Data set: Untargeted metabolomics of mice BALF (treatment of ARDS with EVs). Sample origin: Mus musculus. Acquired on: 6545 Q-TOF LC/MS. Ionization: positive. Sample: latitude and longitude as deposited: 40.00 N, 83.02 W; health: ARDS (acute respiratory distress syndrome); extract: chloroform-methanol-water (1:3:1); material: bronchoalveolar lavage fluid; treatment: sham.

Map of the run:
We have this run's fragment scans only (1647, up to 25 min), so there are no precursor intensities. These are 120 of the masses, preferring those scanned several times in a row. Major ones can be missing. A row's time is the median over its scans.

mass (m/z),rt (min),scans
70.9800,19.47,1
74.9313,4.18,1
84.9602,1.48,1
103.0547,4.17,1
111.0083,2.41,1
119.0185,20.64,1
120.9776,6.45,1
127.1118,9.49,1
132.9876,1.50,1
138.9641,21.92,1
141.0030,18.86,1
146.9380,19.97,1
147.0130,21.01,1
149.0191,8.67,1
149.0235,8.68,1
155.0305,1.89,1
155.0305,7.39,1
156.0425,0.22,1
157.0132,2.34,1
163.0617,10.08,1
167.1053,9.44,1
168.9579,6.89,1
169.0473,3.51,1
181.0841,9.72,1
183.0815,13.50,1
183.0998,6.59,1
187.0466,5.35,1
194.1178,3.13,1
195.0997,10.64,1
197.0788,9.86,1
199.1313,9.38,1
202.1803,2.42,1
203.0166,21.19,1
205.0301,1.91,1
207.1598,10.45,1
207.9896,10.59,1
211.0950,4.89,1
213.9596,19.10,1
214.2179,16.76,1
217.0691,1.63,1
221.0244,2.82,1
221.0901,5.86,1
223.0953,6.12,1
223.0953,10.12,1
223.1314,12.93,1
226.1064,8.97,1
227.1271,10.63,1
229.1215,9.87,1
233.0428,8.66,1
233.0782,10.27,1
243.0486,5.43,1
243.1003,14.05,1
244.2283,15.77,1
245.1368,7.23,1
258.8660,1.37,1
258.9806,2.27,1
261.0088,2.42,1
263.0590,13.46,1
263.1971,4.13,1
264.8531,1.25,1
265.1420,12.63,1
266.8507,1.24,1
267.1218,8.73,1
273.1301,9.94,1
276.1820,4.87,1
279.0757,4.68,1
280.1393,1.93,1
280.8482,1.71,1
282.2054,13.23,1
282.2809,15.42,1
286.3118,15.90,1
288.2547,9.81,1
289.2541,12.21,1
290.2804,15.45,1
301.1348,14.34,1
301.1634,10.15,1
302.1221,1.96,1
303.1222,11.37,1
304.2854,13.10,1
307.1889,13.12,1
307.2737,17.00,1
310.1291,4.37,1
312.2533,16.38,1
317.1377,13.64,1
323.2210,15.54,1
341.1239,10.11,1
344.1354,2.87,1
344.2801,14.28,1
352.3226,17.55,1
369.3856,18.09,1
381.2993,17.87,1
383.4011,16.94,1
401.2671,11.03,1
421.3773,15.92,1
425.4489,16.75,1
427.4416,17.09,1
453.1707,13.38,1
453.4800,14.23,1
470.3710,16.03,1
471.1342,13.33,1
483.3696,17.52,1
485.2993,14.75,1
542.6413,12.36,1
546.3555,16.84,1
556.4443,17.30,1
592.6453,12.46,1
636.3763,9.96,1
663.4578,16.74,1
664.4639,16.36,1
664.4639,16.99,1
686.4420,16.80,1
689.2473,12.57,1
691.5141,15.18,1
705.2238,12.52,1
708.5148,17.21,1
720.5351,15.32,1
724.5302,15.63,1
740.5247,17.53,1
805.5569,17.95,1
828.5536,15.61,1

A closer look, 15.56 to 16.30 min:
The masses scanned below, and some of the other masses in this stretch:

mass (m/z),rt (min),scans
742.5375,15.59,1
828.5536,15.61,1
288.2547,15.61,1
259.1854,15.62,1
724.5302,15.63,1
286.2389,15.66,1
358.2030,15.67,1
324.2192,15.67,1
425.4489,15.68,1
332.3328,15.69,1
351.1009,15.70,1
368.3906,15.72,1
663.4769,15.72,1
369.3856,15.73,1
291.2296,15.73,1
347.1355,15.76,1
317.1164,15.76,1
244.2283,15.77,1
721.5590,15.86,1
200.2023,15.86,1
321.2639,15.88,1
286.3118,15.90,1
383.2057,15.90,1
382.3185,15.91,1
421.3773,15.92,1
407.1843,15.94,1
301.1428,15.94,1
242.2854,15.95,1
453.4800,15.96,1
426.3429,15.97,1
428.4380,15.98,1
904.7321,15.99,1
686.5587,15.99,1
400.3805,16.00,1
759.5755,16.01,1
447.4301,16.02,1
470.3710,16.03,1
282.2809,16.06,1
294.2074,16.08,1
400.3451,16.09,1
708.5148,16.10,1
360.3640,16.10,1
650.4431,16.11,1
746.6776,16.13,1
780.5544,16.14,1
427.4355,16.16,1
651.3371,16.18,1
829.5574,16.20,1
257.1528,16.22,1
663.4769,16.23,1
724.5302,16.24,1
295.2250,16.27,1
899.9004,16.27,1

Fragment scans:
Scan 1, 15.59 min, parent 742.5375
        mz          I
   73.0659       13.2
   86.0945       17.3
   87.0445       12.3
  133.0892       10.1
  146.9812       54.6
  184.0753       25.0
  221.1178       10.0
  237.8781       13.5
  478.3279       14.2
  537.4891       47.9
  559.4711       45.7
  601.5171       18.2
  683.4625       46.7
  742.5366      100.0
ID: Ion formula probably C39H78NNaO8P+. Confidence 0.75. Likely class: Glycerophospholipids.
Peaks:
- 742.5366 C39H78NNaO8P+ precursor
- 683.4625 C36H69NaO8P+ loss of C3H9N
- 601.5171 C37H70NaO4+
- 221.1178 C13H17O3+
- 184.0753 C12H10NO+
- 146.9812 C2H5NaO4P+
- 133.0892 C9H11N+•
- 87.0445 C4H7O2+
- 73.0659 C4H9O+

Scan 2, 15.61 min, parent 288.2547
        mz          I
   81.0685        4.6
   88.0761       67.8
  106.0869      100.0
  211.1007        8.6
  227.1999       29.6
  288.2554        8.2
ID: C16H33NO3, seen as [M+H]+. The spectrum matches Lauryl diethanolamide, CCCCCCCCCCCC(=O)N(CCO)CCO (MSI level 2). Branching and double-bond position are not determined by this spectrum. Belongs to Fatty Acyls.
Peaks:
- 288.2554 C16H34NO3+ precursor
- 227.1999 C14H27O2+ loss of C2H7NO
- 106.0869 C4H12NO2+
- 88.0761 C4H10NO+

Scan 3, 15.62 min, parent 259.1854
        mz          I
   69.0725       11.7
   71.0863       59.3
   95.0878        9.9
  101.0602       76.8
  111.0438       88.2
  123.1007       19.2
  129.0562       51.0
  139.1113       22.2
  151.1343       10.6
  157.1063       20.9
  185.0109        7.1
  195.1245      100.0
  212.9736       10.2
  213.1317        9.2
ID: No confident formula. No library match.

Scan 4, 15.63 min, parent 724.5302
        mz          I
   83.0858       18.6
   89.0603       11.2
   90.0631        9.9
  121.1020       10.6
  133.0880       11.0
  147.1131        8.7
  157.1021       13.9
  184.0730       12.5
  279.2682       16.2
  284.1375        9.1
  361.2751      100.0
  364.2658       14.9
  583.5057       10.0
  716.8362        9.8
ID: Ion formula C41H75NO7P+; adduct and structure open. Confidence 1.00. Likely class: Glycerophospholipids.
Peaks:
- 364.2658 C25H34NO+
- 361.2751 C23H37O3+
- 279.2682 C19H35O+
- 184.0730 C5H15NO4P+
- 157.1021 C12H13+
- 121.1020 C9H13+
- 83.0858 C6H11+

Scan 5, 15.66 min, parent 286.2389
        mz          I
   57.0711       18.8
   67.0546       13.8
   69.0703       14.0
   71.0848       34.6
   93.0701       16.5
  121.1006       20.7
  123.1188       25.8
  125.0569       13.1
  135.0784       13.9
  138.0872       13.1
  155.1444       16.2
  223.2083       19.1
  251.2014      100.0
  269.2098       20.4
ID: Ion formula C16H32NO3+; adduct and structure open. Confidence 0.97.
Peaks:
- 251.2014 C16H27O2+ loss of H2O + NH3
- 121.1006 C9H13+
- 93.0701 C7H9+
- 71.0848 C5H11+
- 69.0703 C5H9+
- 67.0546 C5H7+

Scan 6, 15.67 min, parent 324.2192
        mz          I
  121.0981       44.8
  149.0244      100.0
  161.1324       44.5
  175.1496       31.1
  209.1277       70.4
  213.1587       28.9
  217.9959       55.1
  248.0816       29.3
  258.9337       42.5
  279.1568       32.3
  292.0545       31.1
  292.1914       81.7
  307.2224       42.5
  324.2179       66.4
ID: Ion formula probably C18H30NO4+.

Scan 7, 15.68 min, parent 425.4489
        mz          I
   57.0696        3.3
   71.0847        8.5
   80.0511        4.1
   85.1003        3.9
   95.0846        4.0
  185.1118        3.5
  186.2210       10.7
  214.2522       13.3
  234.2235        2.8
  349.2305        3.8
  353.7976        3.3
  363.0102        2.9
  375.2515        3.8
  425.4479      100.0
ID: Ion formula probably C27H57N2O+. This scan alone may not settle the call.

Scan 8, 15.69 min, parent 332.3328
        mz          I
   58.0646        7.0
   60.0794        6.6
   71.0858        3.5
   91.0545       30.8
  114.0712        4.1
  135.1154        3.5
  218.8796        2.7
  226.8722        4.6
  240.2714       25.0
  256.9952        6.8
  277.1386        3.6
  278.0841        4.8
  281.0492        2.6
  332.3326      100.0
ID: [M]+ of C23H42N; a weak lead is Benzyl-dimethyl-tetradecylammonium, CCCCCCCCCCCCCC[N+](C)(C)Cc1ccccc1 or something close to it.

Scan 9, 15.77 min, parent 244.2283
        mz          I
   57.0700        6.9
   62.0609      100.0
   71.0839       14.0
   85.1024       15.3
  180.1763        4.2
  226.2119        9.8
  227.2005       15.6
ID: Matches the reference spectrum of N-lauroylethanolamine. Formula C14H29NO2, ion [M+H]+, structure CCCCCCCCCCCC(=O)NCCO. Lipid shorthand: NAE 12:0. The spectrum does not place double bonds or branches. Belongs to Organic nitrogen compounds > Organonitrogen compounds.
Peaks:
- 227.2005 C14H27O2+ loss of NH3
- 62.0609 C2H8NO+
- 57.0700 C4H9+

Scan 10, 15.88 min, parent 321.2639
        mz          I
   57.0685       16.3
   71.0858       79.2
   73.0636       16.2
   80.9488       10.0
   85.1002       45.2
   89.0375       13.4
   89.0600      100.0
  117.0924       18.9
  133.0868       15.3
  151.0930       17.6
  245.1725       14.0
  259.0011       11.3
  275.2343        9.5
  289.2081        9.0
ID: Likely formula C17H36O5 ([M+H]+, ion C17H37O5+). Confidence 0.94. Likely class: Organooxygen compounds.
Peaks:
- 71.0858 C5H11+

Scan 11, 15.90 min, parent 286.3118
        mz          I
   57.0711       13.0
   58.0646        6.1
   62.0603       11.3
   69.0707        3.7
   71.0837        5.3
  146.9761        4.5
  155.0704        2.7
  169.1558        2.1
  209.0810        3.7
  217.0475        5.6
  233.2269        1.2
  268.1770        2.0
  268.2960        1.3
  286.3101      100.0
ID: Ion formula probably C18H40NO+.

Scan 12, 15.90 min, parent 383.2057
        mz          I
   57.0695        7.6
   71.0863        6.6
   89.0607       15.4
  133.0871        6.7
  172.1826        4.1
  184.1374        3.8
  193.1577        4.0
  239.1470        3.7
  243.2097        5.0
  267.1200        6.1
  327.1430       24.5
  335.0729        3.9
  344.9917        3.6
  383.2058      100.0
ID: [M+Na]+ of C18H32O7; best candidate, uncertain: Tributyl citrate, CCCCOC(=O)CC(O)(CC(=O)OCCCC)C(=O)OCCCC. Confidence 0.58. Likely class: Carboxylic acids and derivatives.
Peaks:
- 383.2058 C18H32NaO7+ precursor
- 327.1430 C14H24NaO7+ loss of C4H8
- 267.1200 C12H20NaO5+
- 193.1577 C11H22NaO+
- 133.0871 C6H13O3+
- 89.0607 C4H9O2+
- 71.0863 C5H11+
- 57.0695 C4H9+
Chance of each structure for C18H32O7 [M+Na]+:
- 0.58 Tributyl citrate, CCCCOC(=O)CC(O)(CC(=O)OCCCC)C(=O)OCCCC
- 0.42 none of these

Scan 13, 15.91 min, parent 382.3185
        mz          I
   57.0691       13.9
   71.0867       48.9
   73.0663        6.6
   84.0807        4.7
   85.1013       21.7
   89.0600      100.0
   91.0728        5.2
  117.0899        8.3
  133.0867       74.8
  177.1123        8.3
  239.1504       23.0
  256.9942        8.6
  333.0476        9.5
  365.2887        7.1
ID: [M+NH4]+ of C19H40O6; a weak lead is 3,6,9,12,15-Pentaoxatetracosan-1-ol, CCCCCCCCCOCCOCCOCCOCCOCCO or something close to it. Confidence 0.51. Likely class: Organooxygen compounds.
Peaks:
- 365.2887 C19H41O6+ loss of NH3
- 239.1504 C10H23O6+
- 177.1123 C8H17O4+
- 133.0867 C6H13O3+
- 89.0600 C4H9O2+
- 85.1013 C6H13+
- 57.0691 C4H9+
Chance of each structure for C19H40O6 [M+NH4]+:
- 0.37 3,6,9,12,15-Pentaoxatetracosan-1-ol, CCCCCCCCCOCCOCCOCCOCCOCCO
- 0.07 CCC(C)CCCCCOCCOCCOCCOCCOCCO
- 0.07 CCCCCCC(C)COCCOCCOCCOCCOCCO
- 0.05 CCCC(C)CCCCOCCOCCOCCOCCOCCO
- 0.05 CCCCCC(C)CCOCCOCCOCCOCCOCCO
- 0.39 none of these

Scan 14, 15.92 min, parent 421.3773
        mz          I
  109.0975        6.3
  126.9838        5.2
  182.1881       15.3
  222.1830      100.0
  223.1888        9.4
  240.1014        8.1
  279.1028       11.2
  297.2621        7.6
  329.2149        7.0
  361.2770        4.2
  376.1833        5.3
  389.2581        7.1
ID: Likely Dodecanamide, CCCCCCCCCCCC(N)=O or a close isomer (C12H25NO, [2M+Na]+). Confidence 0.70. Likely class: Fatty Acyls. Another ion of the same compound would help confirm this.
Peaks:
- 222.1830 C12H25NNaO+

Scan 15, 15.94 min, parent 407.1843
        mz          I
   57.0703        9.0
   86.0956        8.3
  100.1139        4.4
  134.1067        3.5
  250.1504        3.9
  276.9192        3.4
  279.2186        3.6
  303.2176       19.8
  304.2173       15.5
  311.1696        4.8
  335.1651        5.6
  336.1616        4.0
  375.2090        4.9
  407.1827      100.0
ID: No confident formula. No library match.

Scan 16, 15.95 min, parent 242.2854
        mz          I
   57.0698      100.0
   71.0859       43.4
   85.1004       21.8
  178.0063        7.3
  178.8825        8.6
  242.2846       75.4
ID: Ion formula C16H36N+; adduct and structure open. Confidence 1.00. Likely class: Organonitrogen compounds.
Peaks:
- 242.2846 C16H36N+ precursor
- 85.1004 C6H13+
- 71.0859 C5H11+
- 57.0698 C4H9+

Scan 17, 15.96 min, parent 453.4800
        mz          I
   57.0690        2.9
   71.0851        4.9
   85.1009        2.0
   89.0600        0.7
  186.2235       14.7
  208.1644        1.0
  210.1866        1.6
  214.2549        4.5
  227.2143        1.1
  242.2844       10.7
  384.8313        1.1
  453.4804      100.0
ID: Ion formula probably C29H61N2O+. This scan alone may not settle the call.

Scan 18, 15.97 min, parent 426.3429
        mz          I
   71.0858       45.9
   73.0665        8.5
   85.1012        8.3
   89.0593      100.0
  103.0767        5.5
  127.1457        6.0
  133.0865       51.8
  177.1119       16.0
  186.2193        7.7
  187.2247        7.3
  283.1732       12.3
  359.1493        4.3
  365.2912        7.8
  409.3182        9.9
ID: [M+NH4]+ of C21H44O7; a weak lead is CCCCCCCCCOCCOCCOCCOCCOCCOCCO or something close to it. Confidence 0.51. Likely class: Organooxygen compounds.
Peaks:
- 409.3182 C21H45O7+ loss of NH3
- 365.2912 C19H41O6+ loss of C2H7NO
- 177.1119 C8H17O4+
- 133.0865 C6H13O3+
- 89.0593 C4H9O2+
- 85.1012 C6H13+
- 71.0858 C5H11+
Chance of each structure for C21H44O7 [M+NH4]+:
- 0.37 CCCCCCCCCOCCOCCOCCOCCOCCOCCO
- 0.04 CC(C)CCCCCCOCCOCCOCCOCCOCCOCCO (in silico)
- 0.59 none of these

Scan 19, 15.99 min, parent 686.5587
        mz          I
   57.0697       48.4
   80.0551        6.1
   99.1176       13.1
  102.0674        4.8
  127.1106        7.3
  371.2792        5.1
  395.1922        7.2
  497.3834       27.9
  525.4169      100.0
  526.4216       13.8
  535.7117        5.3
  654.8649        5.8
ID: Likely formula C39H72O8 ([M+NH4]+, ion C39H76NO8+). Confidence 0.96.
Peaks:
- 525.4169 C31H57O6+
- 497.3834 C29H53O6+
- 371.2792 C21H39O5+
- 99.1176 C7H15+
- 57.0697 C4H9+
Chance of each structure for C39H72O8 [M+NH4]+:
- 0.13 CCCCCCCCCC(=O)OCC(COC(=O)C(CC)CCCC)(COC(=O)C(CC)CCCC)COC(=O)C(CC)CCCC (in silico)
- 0.87 none of these

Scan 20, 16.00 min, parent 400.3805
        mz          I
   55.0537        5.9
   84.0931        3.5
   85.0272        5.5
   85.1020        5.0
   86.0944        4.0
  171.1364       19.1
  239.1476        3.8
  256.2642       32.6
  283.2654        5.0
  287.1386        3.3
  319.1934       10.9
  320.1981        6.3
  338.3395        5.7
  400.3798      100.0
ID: Ion formula C24H50NO3+; adduct and structure open.

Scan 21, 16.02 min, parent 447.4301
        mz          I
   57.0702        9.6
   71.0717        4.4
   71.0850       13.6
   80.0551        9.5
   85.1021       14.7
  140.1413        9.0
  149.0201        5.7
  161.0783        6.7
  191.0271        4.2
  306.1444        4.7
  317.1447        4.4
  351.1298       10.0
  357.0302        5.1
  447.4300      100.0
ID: Ion formula C27H56N2NaO+; adduct and structure open. Another ion of the same compound would help confirm this.

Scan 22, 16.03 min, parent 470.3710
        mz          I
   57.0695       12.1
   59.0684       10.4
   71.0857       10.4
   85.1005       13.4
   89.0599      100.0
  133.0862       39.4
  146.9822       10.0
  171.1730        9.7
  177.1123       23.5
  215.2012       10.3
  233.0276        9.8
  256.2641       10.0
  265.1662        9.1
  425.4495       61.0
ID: Likely formula C23H48O8 ([M+NH4]+, ion C23H52NO8+). Confidence 0.75.
Peaks:
- 256.2641 C16H34NO+
- 215.2012 C13H27O2+
- 177.1123 C8H17O4+
- 133.0862 C6H13O3+
- 89.0599 C4H9O2+
- 85.1005 C6H13+
- 71.0857 C5H11+
- 57.0695 C4H9+
Chance of each structure for C23H48O8 [M+NH4]+:
- 0.43 CCCCCCCCCOCCOCCOCCOCCOCCOCCOCCO
- 0.07 CCCCCCCCCC(O)COCCOCCOCCOCCOCCOCCO
- 0.50 none of these

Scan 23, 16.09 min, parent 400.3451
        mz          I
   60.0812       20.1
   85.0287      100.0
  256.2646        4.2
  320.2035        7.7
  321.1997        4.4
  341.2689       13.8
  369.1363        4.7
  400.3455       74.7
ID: CAR 16:0, C23H45NO4, [M+H]+; acylcarnitine by its class-specific fragments. Branching and the place of the chain on the backbone are not determined.
Peaks:
- 400.3455 C23H46NO4+ precursor
- 341.2689 C20H37O4+ loss of C3H9N
- 256.2646 C16H34NO+
- 85.0287 C4H5O2+
- 60.0812 C3H10N+

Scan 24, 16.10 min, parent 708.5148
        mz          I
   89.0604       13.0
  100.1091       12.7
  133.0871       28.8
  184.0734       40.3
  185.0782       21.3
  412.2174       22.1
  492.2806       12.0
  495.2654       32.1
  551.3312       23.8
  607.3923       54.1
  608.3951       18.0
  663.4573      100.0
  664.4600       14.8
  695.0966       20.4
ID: Neutral losses: C2H7N to 663.4573. No confident formula. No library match.

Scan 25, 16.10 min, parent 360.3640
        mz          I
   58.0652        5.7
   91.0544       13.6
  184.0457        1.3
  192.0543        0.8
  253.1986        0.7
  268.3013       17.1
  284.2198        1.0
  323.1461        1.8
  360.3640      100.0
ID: Cetalkonium, CCCCCCCCCCCCCCCC[N+](C)(C)Cc1ccccc1 or a close isomer (C25H46N, [M]+). Confidence 0.94. Likely class: Benzene and substituted derivatives.
Peaks:
- 360.3640 C25H46N+ precursor
- 268.3013 C18H38N+ loss of C7H8
- 91.0544 C7H7+
- 58.0652 C3H8N+

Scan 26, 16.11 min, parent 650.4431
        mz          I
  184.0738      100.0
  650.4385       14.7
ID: A weak lead: PC 25:1;O, C33H64NO9P, [M+H]+. Confidence 0.53.
Peaks:
- 650.4385 C33H65NO9P+ precursor
- 184.0738 C5H15NO4P+

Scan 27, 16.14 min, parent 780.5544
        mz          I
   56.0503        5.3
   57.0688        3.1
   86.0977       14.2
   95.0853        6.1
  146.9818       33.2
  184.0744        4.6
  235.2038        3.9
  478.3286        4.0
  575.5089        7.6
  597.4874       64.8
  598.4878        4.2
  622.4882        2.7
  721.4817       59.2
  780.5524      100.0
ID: Likely formula C42H80NO8P ([M+Na]+, ion C42H80NNaO8P+). Confidence 0.95. Likely class: Glycerophospholipids.
Peaks:
- 780.5524 C42H80NNaO8P+ precursor
- 721.4817 C39H71NaO8P+ loss of C3H9N
- 575.5089 C40H65NO+•
- 235.2038 C14H28NaO+
- 146.9818 C2H5NaO4P+
- 95.0853 C7H11+
- 56.0503 C3H6N+

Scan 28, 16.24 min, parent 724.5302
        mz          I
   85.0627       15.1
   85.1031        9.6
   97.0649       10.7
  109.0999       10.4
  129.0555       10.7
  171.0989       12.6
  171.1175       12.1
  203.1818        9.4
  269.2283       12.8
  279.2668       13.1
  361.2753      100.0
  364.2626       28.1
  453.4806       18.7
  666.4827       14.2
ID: Probably PE O-36:5, C41H74NO7P, as [M+H]+. Confidence 0.75.
Peaks:
- 361.2753 C23H37O3+
- 269.2283 C20H29+
- 171.1175 C13H15+
- 129.0555 C6H9O3+
- 97.0649 C6H9O+

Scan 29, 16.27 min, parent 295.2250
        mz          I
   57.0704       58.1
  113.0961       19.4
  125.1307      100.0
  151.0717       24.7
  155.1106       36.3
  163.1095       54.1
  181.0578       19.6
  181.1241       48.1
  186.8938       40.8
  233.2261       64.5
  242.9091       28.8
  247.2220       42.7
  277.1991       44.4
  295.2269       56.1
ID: Ion formula probably C16H32NaO3+. Another ion of the same compound would help confirm this.

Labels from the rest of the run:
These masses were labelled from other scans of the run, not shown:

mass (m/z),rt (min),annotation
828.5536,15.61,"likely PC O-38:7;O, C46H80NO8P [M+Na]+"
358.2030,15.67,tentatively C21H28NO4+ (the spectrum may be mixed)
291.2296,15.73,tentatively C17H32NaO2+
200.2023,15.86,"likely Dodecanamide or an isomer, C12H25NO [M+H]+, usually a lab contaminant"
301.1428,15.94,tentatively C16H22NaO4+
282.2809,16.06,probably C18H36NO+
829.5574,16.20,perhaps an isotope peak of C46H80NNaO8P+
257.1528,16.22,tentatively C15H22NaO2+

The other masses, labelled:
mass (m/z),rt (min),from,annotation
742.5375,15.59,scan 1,tentatively C39H78NNaO8P+
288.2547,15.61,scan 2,"putatively Lauryl diethanolamide or an isomer, C16H33NO3 [M+H]+, usually a lab contaminant"
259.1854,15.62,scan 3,unlabelled
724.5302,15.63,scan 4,C41H75NO7P+
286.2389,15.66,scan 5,C16H32NO3+
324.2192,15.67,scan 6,tentatively C18H30NO4+
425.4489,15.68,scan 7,tentatively C27H57N2O+
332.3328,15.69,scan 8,"tentatively Benzyl-dimethyl-tetradecylammonium or an isomer, C23H42N [M]+, usually a lab contaminant"
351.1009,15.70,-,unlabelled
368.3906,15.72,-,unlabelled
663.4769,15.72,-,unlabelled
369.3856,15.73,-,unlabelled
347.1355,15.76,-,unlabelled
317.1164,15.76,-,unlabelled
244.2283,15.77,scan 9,"putatively N-lauroylethanolamine or an isomer, C14H29NO2 [M+H]+, though it lies in a PEG-type series"
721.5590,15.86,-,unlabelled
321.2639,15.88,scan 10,probably C17H36O5 [M+H]+
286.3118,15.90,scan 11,tentatively C18H40NO+
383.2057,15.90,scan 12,"tentatively Tributyl citrate, C18H32O7 [M+Na]+, usually a lab contaminant"
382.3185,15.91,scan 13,"tentatively 3,6,9,12,15-Pentaoxatetracosan-1-ol or an isomer, C19H40O6 [M+NH4]+, usually a lab contaminant"
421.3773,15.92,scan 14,"likely Dodecanamide or an isomer, C12H25NO [2M+Na]+, usually a lab contaminant"
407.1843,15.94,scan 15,unlabelled
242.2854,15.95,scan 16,C16H36N+
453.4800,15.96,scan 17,tentatively C29H61N2O+
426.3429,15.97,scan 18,"tentatively CCCCCCCCCOCCOCCOCCOCCOCCOCCO or an isomer, C21H44O7 [M+NH4]+, usually a lab contaminant"
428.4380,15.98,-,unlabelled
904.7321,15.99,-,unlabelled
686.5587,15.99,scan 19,probably C39H72O8 [M+NH4]+
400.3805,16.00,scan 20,probably C24H50NO3+
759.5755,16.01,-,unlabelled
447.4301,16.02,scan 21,probably C27H56N2NaO+
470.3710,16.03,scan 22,probably C23H48O8 [M+NH4]+
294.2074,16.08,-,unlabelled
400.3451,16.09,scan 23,"CAR 16:0, C23H45NO4 [M+H]+"
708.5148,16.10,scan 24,unlabelled
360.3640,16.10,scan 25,"Cetalkonium or an isomer, C25H46N [M]+, usually a lab contaminant"
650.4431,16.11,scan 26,"tentatively PC 25:1;O, C33H64NO9P [M+H]+"
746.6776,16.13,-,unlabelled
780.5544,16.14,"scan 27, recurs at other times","probably C42H80NO8P [M+Na]+ (perhaps background, or a peak's tail)"
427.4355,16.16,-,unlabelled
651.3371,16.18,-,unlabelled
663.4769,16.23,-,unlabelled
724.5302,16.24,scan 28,"likely PE O-36:5, C41H74NO7P [M+H]+"
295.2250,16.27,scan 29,tentatively C16H32NaO3+
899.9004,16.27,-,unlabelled